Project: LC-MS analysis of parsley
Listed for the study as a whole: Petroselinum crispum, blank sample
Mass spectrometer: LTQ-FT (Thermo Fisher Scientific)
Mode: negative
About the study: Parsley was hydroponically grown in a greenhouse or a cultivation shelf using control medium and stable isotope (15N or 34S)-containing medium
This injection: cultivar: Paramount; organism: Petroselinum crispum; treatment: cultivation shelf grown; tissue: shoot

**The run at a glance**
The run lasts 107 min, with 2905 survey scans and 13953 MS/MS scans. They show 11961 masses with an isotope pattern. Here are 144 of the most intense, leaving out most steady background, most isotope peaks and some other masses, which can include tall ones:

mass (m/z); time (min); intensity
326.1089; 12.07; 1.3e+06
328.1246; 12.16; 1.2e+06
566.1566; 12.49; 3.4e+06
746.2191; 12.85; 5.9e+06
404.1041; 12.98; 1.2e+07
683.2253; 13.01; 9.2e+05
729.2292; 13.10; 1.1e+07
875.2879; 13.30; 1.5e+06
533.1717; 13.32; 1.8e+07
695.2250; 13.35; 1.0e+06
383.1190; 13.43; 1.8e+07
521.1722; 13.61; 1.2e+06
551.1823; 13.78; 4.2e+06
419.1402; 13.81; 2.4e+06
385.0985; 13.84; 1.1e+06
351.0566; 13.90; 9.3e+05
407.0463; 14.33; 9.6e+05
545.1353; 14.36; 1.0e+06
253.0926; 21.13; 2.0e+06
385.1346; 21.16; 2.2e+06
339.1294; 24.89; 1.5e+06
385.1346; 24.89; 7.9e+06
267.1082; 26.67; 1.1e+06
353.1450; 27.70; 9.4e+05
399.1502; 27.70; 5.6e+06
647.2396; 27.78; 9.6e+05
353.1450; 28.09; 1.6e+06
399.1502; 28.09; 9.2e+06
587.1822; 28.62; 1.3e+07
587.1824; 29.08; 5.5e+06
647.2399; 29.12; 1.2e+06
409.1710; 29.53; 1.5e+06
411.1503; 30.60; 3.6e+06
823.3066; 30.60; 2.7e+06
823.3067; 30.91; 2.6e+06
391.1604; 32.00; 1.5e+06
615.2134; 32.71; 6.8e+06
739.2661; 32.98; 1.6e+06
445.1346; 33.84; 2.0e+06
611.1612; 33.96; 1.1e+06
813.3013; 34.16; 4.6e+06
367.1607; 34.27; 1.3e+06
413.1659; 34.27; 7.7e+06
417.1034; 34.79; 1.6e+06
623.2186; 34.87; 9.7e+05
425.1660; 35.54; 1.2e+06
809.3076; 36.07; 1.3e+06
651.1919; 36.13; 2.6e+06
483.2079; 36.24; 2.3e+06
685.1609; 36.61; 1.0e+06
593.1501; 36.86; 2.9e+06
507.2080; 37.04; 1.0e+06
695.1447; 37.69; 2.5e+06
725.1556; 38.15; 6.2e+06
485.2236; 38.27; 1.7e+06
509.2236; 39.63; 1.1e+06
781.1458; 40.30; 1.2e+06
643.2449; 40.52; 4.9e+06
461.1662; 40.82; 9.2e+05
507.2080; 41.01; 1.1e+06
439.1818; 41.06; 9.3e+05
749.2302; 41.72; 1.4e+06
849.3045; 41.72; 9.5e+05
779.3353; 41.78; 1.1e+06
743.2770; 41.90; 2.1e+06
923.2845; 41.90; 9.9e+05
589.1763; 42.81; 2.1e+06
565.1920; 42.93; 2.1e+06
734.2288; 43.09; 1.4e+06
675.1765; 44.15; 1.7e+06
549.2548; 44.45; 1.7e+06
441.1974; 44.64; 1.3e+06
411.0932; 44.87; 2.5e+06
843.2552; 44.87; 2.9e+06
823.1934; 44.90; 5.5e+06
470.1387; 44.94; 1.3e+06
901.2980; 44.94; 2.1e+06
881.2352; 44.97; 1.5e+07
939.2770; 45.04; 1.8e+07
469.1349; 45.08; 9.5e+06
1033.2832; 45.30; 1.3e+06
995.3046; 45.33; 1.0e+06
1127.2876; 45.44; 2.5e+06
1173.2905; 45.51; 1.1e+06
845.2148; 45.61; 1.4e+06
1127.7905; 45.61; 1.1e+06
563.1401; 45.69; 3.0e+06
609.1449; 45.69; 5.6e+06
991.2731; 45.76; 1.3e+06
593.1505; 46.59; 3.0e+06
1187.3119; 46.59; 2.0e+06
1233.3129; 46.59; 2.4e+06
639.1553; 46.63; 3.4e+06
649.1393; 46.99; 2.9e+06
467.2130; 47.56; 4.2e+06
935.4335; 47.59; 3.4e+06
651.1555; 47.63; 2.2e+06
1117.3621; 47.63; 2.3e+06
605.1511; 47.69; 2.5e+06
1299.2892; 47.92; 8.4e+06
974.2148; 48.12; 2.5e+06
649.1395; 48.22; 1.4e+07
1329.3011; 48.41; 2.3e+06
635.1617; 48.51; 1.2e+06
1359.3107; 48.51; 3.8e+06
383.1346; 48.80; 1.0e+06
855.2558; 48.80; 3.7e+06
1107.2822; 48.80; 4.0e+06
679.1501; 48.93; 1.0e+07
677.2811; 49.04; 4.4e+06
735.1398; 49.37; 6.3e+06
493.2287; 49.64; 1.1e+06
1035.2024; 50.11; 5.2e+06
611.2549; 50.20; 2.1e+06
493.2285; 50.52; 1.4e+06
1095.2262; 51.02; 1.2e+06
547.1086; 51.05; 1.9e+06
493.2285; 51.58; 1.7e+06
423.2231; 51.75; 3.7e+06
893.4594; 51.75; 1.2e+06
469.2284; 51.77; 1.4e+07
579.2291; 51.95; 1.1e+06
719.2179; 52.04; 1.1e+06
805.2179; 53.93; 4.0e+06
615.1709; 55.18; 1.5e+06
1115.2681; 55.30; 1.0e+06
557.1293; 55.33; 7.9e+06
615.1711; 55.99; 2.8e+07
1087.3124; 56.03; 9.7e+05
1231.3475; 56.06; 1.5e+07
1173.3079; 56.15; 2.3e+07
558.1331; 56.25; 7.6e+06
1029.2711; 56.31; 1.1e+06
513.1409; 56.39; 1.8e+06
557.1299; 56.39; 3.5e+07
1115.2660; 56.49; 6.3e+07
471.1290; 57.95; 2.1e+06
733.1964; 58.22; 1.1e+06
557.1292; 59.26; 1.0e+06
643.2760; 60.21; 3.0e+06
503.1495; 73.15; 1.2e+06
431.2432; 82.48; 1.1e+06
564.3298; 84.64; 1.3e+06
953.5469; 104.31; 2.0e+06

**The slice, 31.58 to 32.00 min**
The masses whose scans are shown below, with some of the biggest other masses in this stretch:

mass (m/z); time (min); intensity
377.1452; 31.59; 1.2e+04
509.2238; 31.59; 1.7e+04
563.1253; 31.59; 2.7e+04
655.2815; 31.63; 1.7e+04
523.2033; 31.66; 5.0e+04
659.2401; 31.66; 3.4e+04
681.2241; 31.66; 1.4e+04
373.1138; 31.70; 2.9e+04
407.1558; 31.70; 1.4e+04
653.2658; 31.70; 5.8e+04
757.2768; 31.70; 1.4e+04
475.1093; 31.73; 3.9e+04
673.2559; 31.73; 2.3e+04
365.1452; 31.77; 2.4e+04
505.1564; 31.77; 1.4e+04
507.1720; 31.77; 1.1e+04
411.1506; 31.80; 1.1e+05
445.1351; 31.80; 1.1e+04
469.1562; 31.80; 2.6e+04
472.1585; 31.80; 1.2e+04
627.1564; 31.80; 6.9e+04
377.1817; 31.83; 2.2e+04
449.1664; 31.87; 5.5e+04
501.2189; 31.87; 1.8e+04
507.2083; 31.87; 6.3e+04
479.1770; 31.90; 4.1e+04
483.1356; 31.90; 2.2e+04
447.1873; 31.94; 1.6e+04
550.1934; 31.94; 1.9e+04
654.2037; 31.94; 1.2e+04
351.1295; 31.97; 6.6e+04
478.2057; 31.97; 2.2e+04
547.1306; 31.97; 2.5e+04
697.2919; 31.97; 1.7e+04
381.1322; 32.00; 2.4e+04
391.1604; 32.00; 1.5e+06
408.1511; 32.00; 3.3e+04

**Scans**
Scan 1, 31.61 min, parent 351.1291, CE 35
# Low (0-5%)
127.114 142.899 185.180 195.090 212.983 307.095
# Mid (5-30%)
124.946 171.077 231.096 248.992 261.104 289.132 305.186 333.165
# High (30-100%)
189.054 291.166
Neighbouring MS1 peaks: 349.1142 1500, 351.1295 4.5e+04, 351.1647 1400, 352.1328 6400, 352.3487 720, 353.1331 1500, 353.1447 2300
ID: Tentative composition C14H23O10-. A better scan would help confirm this. Some main peaks are unassigned, so the spectrum may be mixed.

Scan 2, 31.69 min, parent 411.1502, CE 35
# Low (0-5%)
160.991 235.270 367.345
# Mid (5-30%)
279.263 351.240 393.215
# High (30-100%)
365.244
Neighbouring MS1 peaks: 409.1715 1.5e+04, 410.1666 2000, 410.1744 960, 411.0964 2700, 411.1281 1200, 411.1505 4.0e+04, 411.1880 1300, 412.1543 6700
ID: Tentative composition C16H27O12-. A better scan would help confirm this. Some main peaks are unassigned, so the spectrum may be mixed.

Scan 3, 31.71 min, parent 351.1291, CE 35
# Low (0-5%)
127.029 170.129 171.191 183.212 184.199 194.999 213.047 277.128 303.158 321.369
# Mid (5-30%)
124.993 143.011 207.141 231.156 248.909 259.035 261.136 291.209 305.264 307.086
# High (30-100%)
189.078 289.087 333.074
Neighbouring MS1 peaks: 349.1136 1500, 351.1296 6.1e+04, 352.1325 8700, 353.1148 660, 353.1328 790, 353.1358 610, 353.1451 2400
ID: Tentative composition C14H23O10-. Some main peaks are unassigned, so the spectrum may be mixed.

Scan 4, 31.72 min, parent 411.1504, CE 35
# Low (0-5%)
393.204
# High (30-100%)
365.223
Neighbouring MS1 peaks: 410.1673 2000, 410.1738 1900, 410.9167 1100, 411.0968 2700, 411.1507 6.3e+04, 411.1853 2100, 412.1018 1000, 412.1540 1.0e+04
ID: Tentative composition C16H27O12-. A better scan would help confirm this. Some main peaks are unassigned, so the spectrum may be mixed.

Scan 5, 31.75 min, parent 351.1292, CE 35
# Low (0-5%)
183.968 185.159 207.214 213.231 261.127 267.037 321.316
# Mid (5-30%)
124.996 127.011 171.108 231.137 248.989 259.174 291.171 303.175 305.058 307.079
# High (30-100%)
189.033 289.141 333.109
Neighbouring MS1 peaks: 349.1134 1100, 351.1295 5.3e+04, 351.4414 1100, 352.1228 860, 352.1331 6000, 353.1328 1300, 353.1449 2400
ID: Tentative composition C14H23O10-. A better scan would help confirm this. Some main peaks are unassigned, so the spectrum may be mixed.

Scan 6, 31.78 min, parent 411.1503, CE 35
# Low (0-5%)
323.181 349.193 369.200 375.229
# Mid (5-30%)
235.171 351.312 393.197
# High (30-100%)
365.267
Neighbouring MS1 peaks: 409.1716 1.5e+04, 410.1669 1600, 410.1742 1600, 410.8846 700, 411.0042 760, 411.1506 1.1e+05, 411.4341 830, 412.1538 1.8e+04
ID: Tentative composition C16H27O12-. A better scan would help confirm this. Some main peaks are unassigned, so the spectrum may be mixed.

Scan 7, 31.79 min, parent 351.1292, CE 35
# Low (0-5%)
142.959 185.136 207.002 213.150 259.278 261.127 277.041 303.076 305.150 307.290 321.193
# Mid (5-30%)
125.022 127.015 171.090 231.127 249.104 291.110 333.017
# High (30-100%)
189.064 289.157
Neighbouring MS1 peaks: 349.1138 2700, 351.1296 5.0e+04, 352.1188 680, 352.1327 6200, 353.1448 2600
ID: Tentative composition C14H23O10-. Some main peaks are unassigned, so the spectrum may be mixed.

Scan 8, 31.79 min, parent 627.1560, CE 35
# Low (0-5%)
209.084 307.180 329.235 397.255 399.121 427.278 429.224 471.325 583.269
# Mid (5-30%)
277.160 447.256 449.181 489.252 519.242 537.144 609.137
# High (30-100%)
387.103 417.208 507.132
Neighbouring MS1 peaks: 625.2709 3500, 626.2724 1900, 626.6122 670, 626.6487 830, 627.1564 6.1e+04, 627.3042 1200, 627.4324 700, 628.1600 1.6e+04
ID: Tentative composition C27H31O17-. A better scan would help confirm this.

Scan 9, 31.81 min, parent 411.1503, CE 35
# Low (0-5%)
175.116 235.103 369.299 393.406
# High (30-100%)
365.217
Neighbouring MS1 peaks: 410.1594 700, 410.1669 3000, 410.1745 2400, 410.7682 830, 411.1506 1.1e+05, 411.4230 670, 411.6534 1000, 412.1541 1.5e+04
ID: Tentative composition C16H27O12-. A better scan would help confirm this. Some main peaks are unassigned, so the spectrum may be mixed.

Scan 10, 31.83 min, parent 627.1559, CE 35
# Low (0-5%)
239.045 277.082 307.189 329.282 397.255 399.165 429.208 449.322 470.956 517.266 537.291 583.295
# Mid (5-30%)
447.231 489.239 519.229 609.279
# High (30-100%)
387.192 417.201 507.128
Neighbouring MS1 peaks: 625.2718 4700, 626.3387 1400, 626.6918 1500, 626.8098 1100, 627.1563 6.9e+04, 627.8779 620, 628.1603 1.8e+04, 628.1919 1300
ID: Tentative composition C27H31O17-. A better scan would help confirm this. Some main peaks are unassigned, so the spectrum may be mixed.

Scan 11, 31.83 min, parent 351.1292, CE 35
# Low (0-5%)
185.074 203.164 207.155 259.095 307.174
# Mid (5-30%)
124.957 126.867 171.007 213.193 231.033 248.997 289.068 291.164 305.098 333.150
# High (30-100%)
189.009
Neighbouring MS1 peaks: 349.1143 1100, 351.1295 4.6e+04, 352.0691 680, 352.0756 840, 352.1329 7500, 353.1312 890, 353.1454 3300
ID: Tentative composition C14H23O10-. A better scan would help confirm this. Some main peaks are unassigned, so the spectrum may be mixed.

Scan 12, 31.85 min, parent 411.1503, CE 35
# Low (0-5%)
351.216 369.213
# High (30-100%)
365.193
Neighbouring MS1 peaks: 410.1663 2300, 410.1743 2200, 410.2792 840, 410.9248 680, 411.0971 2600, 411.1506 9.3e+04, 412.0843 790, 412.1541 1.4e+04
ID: Tentative composition C16H27O12-. A better scan would help confirm this. Some main peaks are unassigned, so the spectrum may be mixed.

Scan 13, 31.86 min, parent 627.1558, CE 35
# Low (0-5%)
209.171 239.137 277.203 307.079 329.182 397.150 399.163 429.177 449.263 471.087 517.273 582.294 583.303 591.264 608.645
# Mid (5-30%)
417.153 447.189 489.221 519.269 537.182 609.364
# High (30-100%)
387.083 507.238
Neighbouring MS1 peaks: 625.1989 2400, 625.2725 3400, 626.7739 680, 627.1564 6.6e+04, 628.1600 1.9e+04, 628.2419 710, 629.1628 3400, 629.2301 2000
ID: Tentative composition C27H31O17-. A better scan would help confirm this. Some main peaks are unassigned, so the spectrum may be mixed.

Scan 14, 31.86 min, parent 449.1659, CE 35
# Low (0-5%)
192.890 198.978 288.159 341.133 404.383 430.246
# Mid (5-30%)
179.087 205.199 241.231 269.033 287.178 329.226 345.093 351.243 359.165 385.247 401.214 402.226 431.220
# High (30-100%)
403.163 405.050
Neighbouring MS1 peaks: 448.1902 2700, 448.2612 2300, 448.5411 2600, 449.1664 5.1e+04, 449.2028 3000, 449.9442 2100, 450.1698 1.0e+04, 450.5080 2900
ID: Tentative composition C19H29O12-. Some main peaks are unassigned, so the spectrum may be mixed.

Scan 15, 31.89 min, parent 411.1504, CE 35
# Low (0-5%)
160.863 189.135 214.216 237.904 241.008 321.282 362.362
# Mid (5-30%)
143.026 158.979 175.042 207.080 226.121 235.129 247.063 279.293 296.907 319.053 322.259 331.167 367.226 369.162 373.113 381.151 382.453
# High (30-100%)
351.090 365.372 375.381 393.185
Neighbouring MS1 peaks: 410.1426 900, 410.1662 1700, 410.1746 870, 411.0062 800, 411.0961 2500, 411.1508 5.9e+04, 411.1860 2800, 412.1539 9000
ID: Tentative composition C16H27O12-. A better scan would help confirm this. Some main peaks are unassigned, so the spectrum may be mixed.

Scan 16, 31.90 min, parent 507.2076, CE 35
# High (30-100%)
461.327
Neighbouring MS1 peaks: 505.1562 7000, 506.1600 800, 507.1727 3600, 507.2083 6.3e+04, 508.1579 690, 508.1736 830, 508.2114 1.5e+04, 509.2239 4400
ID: Tentative composition C22H35O13-. This ion alone may not settle the call. Some main peaks are unassigned, so the spectrum may be mixed.

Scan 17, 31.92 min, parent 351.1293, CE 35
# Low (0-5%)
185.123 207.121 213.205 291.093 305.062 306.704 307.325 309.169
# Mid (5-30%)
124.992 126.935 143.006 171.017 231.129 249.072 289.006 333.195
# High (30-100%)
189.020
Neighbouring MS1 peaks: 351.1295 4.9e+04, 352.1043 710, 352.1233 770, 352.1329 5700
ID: Tentative composition C14H23O10-. A better scan would help confirm this. Some main peaks are unassigned, so the spectrum may be mixed.

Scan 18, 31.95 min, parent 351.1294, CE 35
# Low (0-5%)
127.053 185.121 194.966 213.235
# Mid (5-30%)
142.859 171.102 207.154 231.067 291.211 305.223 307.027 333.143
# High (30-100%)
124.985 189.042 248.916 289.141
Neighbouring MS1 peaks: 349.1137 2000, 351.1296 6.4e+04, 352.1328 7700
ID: Tentative composition C14H23O10-. A better scan would help confirm this. Some main peaks are unassigned, so the spectrum may be mixed.

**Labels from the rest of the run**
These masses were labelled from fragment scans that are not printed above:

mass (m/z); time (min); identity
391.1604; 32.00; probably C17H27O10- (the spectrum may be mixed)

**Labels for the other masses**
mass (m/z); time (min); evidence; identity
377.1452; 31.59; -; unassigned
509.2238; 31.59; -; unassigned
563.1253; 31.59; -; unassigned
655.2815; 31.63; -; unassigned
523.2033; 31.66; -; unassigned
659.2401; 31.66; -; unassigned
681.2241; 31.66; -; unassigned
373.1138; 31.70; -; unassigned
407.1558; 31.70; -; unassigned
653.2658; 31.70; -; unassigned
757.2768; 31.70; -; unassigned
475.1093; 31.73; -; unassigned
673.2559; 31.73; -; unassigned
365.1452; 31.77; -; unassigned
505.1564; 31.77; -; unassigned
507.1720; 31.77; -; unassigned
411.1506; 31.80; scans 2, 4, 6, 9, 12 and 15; tentatively C16H27O12- (the spectrum may be mixed)
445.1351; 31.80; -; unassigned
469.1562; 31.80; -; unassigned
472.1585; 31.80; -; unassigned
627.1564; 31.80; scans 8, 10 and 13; tentatively C27H31O17-
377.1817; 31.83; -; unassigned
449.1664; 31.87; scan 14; tentatively C19H29O12- (the spectrum may be mixed)
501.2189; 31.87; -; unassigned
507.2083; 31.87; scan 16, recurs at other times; tentatively C22H35O13- (the spectrum may be mixed) (perhaps background, or a peak's tail)
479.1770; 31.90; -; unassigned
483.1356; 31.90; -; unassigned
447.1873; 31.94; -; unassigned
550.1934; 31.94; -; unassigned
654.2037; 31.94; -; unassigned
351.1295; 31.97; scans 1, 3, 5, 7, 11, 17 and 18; tentatively C14H23O10- (the spectrum may be mixed)
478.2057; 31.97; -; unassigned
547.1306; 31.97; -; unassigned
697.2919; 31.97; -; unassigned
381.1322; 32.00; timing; probably [M+Cl]- of the molecule that gives 391.1604 (C16H26O8)
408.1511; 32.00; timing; probably [M+NO3]- of the molecule that gives 391.1604 (C16H26O8)

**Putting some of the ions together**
- At 32.00 min, 3 masses probably come from one molecule, C16H26O8: 391.1604 [M+HCOO]-, 381.1322 [M+Cl]- and 408.1511 [M+NO3]-.